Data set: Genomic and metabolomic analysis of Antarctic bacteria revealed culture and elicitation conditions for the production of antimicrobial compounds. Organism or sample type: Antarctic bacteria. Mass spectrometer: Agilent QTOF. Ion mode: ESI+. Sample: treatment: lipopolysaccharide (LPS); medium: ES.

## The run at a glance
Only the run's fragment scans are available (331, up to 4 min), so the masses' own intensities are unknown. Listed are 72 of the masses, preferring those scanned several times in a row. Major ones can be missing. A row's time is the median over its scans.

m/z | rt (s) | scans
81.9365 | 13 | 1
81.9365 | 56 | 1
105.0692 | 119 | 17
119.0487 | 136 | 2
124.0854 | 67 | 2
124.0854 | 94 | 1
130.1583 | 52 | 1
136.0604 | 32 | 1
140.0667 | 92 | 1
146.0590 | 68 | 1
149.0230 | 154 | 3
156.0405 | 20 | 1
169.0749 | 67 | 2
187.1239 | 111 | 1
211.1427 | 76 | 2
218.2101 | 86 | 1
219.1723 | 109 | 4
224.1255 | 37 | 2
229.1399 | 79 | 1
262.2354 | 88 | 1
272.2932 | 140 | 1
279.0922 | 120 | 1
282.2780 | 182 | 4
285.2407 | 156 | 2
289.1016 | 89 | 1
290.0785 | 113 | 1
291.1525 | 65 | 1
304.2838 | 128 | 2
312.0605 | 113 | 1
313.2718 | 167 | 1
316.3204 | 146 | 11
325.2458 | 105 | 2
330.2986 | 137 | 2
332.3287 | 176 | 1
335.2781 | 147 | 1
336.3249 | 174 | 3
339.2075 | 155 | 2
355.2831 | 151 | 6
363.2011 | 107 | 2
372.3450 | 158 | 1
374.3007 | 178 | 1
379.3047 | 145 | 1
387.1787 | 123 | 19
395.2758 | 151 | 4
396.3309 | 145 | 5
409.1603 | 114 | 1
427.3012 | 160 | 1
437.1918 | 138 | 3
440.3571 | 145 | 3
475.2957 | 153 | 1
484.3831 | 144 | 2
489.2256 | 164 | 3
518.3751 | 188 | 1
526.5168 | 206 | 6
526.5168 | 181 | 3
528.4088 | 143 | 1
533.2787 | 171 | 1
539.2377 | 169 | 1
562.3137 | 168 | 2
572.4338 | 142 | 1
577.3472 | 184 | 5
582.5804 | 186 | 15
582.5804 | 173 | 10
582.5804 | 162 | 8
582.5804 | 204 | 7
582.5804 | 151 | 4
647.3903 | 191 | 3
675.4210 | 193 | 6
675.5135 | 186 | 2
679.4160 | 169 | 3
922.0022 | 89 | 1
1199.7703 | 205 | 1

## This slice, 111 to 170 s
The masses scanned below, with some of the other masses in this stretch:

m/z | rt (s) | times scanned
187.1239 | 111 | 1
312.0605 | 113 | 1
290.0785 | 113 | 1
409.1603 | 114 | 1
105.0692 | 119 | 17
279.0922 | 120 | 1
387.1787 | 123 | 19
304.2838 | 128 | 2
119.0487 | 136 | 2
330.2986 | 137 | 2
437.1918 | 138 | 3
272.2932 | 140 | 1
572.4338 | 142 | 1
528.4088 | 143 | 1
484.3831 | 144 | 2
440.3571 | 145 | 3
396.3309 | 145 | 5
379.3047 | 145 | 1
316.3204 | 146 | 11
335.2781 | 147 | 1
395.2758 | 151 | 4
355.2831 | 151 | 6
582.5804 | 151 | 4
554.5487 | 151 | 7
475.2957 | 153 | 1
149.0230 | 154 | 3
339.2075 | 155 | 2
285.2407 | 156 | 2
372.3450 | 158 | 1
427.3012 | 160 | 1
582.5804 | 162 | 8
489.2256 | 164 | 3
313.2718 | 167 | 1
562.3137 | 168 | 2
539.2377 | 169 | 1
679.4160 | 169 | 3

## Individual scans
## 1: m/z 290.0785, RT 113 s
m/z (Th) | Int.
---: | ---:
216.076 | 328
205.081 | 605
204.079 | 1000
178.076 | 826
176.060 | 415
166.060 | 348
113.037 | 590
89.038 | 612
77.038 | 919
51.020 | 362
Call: [M+H]+ of C18H11NO3, probably 2-(3-Hydroxyquinolin-2-yl)indene-1,3-dione, O=C1c2ccccc2C(=O)C1c1nc2ccccc2cc1O.

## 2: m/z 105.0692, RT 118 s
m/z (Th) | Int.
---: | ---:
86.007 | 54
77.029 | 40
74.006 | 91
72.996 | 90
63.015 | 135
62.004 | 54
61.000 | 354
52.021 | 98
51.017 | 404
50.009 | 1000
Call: The ion is C8H9+. Much of the strong signal is not assigned to this ion.

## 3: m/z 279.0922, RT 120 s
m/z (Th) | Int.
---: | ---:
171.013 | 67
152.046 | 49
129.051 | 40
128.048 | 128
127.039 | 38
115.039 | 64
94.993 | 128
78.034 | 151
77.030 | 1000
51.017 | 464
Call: Ion formula probably C18H16OP+. This scan alone may not settle the call. Much of the strong signal is not assigned to this ion.

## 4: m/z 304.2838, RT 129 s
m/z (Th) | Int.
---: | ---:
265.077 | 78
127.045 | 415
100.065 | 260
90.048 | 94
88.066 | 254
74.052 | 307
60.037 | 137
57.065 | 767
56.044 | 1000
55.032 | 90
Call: Ion formula probably C17H38NO3+. This ion alone may not settle the call. Much of the strong signal is not assigned to this ion.

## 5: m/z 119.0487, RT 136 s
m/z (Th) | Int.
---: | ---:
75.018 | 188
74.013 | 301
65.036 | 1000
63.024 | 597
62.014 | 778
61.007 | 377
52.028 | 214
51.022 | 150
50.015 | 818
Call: Likely formula C8H6O ([M+H]+, ion C8H7O+).
Peak formulas, by exact mass:
- 51.022 C4H3+
- 63.024 C5H3+

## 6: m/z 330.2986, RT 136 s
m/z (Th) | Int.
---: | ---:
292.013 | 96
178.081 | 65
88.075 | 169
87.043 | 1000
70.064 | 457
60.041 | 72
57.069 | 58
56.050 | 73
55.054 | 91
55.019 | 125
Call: Likely formula C19H39NO3 ([M+H]+, ion C19H40NO3+).
Peak formulas, by exact mass:
- 55.019 C3H3O+
- 55.054 C4H7+
- 56.050 C3H6N+
- 57.069 C4H9+
- 70.064 C4H8N+
- 87.043 C4H7O2+
- 88.075 C4H10NO+

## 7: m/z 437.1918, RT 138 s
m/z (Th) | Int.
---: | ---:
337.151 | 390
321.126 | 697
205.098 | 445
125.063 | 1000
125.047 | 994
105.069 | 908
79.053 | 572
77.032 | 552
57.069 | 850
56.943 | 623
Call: Ion formula probably C24H30NaO6+. This scan alone may not settle the call. Much of the strong signal is not assigned to this ion.

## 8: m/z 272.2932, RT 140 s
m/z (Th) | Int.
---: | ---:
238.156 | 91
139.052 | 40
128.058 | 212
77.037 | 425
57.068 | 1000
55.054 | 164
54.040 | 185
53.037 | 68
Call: Ion formula probably C17H38NO+. This scan alone may not settle the call.
Peak formulas, by exact mass:
- 53.037 C4H5+
- 55.054 C4H7+
- 57.068 C4H9+

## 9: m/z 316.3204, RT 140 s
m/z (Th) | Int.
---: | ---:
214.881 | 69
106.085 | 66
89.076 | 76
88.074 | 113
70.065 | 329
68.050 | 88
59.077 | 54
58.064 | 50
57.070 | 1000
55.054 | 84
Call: [M+H]+ of C19H41NO2; a weak lead is 2-[2-hydroxyethyl(pentadecyl)amino]ethanol, CCCCCCCCCCCCCCCN(CCO)CCO or something close to it.
Peak formulas, by exact mass:
- 55.054 C4H7+
- 57.070 C4H9+
- 58.064 C3H8N+
- 68.050 C4H6N+
- 70.065 C4H8N+
- 106.085 C4H12NO2+

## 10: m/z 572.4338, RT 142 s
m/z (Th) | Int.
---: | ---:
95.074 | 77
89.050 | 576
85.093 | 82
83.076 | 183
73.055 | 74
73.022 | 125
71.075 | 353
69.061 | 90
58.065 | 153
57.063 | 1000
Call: The ion is C28H62NO10+. This scan alone may not settle the call. Much of the strong signal is not assigned to this ion.

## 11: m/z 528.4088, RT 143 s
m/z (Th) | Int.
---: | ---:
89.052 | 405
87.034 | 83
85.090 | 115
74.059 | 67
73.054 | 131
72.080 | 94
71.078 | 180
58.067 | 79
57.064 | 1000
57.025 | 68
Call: Ion formula probably C26H58NO9+. This scan alone may not settle the call. Much of the strong signal is not assigned to this ion.

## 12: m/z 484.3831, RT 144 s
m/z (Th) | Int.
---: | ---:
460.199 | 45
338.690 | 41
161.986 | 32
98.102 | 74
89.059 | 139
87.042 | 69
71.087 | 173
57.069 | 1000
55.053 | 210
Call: Likely formula C24H50O8 ([M+NH4]+, ion C24H54NO8+). Likely class: Organooxygen compounds.
Peak formulas, by exact mass:
- 55.053 C4H7+
- 57.069 C4H9+
- 71.087 C5H11+
- 89.059 C4H9O2+
Chance of each structure for C24H50O8 [M+NH4]+:
- 0.50 CCCCCCCCCCOCCOCCOCCOCCOCCOCCOCCO
- 0.05 CC(C)CCCCCCCOCCOCCOCCOCCOCCOCCOCCO
- 0.04 CCCCCCCCOCCOCCOCCOCCOCCOCCOCCOCC
- 0.41 other

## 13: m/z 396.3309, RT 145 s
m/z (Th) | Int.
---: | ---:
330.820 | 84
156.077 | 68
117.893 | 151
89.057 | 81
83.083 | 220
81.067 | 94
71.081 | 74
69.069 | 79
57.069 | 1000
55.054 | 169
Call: Likely formula C20H42O6 ([M+NH4]+, ion C20H46NO6+). This scan alone may not settle the call.
Peak formulas, by exact mass:
- 55.054 C4H7+
- 57.069 C4H9+
- 69.069 C5H9+

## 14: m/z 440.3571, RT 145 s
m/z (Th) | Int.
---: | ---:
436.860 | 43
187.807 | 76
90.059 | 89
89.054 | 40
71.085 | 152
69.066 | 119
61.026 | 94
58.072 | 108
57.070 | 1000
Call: Likely formula C22H46O7 ([M+NH4]+, ion C22H50NO7+). This scan alone may not settle the call.
Peak formulas, by exact mass:
- 57.070 C4H9+
- 71.085 C5H11+
Chance of each structure for C22H46O7 [M+NH4]+:
- 0.31 CCCCCCCCCCOCCOCCOCCOCCOCCOCCO
- 0.69 other

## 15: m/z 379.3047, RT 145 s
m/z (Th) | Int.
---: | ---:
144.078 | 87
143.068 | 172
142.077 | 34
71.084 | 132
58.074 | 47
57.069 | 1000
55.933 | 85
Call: Appears at about the same time as scan 13, and the two masses fit one molecule, C20H42O6, as [M+NH4]+ there and [M+H]+ here. Without that clue: Small ions: 71.084 C5H11+, 57.069 C4H9+. Tentative formulas, best first: C20H43O6+ 0.40.

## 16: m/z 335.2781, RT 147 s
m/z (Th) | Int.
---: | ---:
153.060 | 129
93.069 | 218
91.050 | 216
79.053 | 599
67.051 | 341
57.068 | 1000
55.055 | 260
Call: The ion is C18H39O5+. This scan alone may not settle the call. Much of the strong signal is not assigned to this ion.

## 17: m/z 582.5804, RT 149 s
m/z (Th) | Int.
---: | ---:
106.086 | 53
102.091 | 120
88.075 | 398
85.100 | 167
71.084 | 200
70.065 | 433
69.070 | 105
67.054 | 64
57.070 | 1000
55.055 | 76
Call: Tentative formulas, best first: C37H76NO3+ 0.77. Top candidate: [M+H]+ of C37H75NO3. Under C37H76NO3+: assigned product ions: 106.086 C4H12NO2+, 102.091 C5H12NO+, 88.075 C4H10NO+, 85.100 C6H13+, 71.084 C5H11+, 70.065 C4H8N+, 69.070 C5H9+, 67.054 C5H7+, 57.070 C4H9+, 55.055 C4H7+.

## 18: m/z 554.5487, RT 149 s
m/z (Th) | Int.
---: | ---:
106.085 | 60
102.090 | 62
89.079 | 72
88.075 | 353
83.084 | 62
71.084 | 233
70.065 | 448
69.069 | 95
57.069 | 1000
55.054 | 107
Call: Ion formula probably C35H72NO3+.
Peak formulas, by exact mass:
- 55.054 C4H7+
- 57.069 C4H9+
- 69.069 C5H9+
- 71.084 C5H11+
- 83.084 C6H11+

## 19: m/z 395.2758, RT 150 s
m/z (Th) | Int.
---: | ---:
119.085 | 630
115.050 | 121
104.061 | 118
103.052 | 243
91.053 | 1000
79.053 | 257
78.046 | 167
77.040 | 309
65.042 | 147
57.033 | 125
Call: Likely formula C23H38O5 ([M+H]+, ion C23H39O5+). This scan alone may not settle the call.
Peak formulas, by exact mass:
- 57.033 C3H5O+
- 79.053 C6H7+
- 91.053 C7H7+
- 119.085 C9H11+
Chance of each structure for C23H38O5 [M+H]+:
- 0.18 Gemeprost, CCCCC(C)(C)C(O)C=CC1C(O)CC(=O)C1CCCCC=CC(=O)OC
- 0.82 other

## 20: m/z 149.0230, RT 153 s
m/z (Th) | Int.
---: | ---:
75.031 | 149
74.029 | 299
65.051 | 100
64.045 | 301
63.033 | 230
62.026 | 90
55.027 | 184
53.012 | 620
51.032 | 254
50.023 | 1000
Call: Ion formula probably C8H5O3+. Much of the strong signal is not assigned to this ion.

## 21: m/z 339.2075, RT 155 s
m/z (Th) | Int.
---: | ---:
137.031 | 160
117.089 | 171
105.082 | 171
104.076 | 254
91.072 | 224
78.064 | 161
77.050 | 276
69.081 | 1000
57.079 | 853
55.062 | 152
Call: Ion formula probably C21H27N2O2+. This scan alone may not settle the call. Much of the strong signal is not assigned to this ion.

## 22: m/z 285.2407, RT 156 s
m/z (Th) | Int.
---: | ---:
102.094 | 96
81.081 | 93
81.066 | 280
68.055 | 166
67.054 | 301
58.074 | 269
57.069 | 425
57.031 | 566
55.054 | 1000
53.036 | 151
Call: Likely formula C17H32O3 ([M+H]+, ion C17H33O3+). This scan alone may not settle the call.
Peak formulas, by exact mass:
- 55.054 C4H7+
- 57.069 C4H9+
- 67.054 C5H7+

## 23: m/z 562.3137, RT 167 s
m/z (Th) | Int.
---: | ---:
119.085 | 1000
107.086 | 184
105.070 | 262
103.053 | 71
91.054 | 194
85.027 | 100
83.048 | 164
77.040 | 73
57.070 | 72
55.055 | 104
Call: Small ions: 107.086 C8H11+, 105.070 C8H9+, 57.070 C4H9+, 55.055 C4H7+. Tentative formulas, best first: C34H44NO6+ 0.22.

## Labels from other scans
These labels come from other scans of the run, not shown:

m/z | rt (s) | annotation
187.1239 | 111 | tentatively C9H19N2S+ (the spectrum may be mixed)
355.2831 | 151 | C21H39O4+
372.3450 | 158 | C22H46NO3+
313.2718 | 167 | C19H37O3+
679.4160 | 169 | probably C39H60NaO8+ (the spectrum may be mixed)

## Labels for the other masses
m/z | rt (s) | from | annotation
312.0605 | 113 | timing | probably [M+Na]+ of the molecule that gives 290.0785 (likely 2-(3-Hydroxyquinolin-2-yl)indene-1,3-dione)
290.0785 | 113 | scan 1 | likely 2-(3-Hydroxyquinolin-2-yl)indene-1,3-dione, C18H11NO3 [M+H]+
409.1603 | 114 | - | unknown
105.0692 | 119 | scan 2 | probably C8H9+ (the spectrum may be mixed)
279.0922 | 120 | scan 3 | tentatively C18H16OP+ (the spectrum may be mixed)
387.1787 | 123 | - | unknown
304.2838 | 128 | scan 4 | tentatively C17H38NO3+ (the spectrum may be mixed)
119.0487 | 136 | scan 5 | probably C8H6O [M+H]+
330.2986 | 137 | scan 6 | probably C19H39NO3 [M+H]+
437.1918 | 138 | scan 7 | tentatively C24H30NaO6+ (the spectrum may be mixed)
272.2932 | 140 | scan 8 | tentatively C17H38NO+
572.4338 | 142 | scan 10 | probably C28H62NO10+ (the spectrum may be mixed), in a PEG-type series, so probably a contaminant
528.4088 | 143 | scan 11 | tentatively C26H58NO9+ (the spectrum may be mixed), in a PEG-type series, so probably a contaminant
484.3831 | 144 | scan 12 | probably C24H50O8 [M+NH4]+, in a PEG-type series, so probably a contaminant
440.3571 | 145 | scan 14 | probably C22H46O7 [M+NH4]+, in a PEG-type series, so probably a contaminant
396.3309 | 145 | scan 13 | probably C20H42O6 [M+NH4]+, in a PEG-type series, so probably a contaminant
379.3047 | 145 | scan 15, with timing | probably [M+H]+ of the molecule that gives 396.3309 (C20H42O6), in a PEG-type series, so probably a contaminant
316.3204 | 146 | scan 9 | tentatively 2-[2-hydroxyethyl(pentadecyl)amino]ethanol or an isomer, C19H41NO2 [M+H]+, usually a lab contaminant
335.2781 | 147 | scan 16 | probably C18H39O5+ (the spectrum may be mixed)
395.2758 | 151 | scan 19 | probably C23H38O5 [M+H]+
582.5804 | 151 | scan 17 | unknown
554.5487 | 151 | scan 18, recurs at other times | tentatively C35H72NO3+ (perhaps background, or a peak's tail)
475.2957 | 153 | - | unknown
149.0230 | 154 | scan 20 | tentatively C8H5O3+ (the spectrum may be mixed)
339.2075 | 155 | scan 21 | tentatively C21H27N2O2+ (the spectrum may be mixed)
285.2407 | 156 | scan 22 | probably C17H32O3 [M+H]+
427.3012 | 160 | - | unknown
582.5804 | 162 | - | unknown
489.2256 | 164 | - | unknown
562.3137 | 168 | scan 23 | unknown
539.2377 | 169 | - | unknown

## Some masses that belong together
- At 113 s, 2 masses probably come from one molecule, likely 2-(3-Hydroxyquinolin-2-yl)indene-1,3-dione (C18H11NO3): 290.0785 [M+H]+ and 312.0605 [M+Na]+.
- At 145 s, 2 masses probably come from one molecule, C20H42O6, in a PEG-type series, so probably a contaminant: 396.3309 [M+NH4]+ and 379.3047 [M+H]+.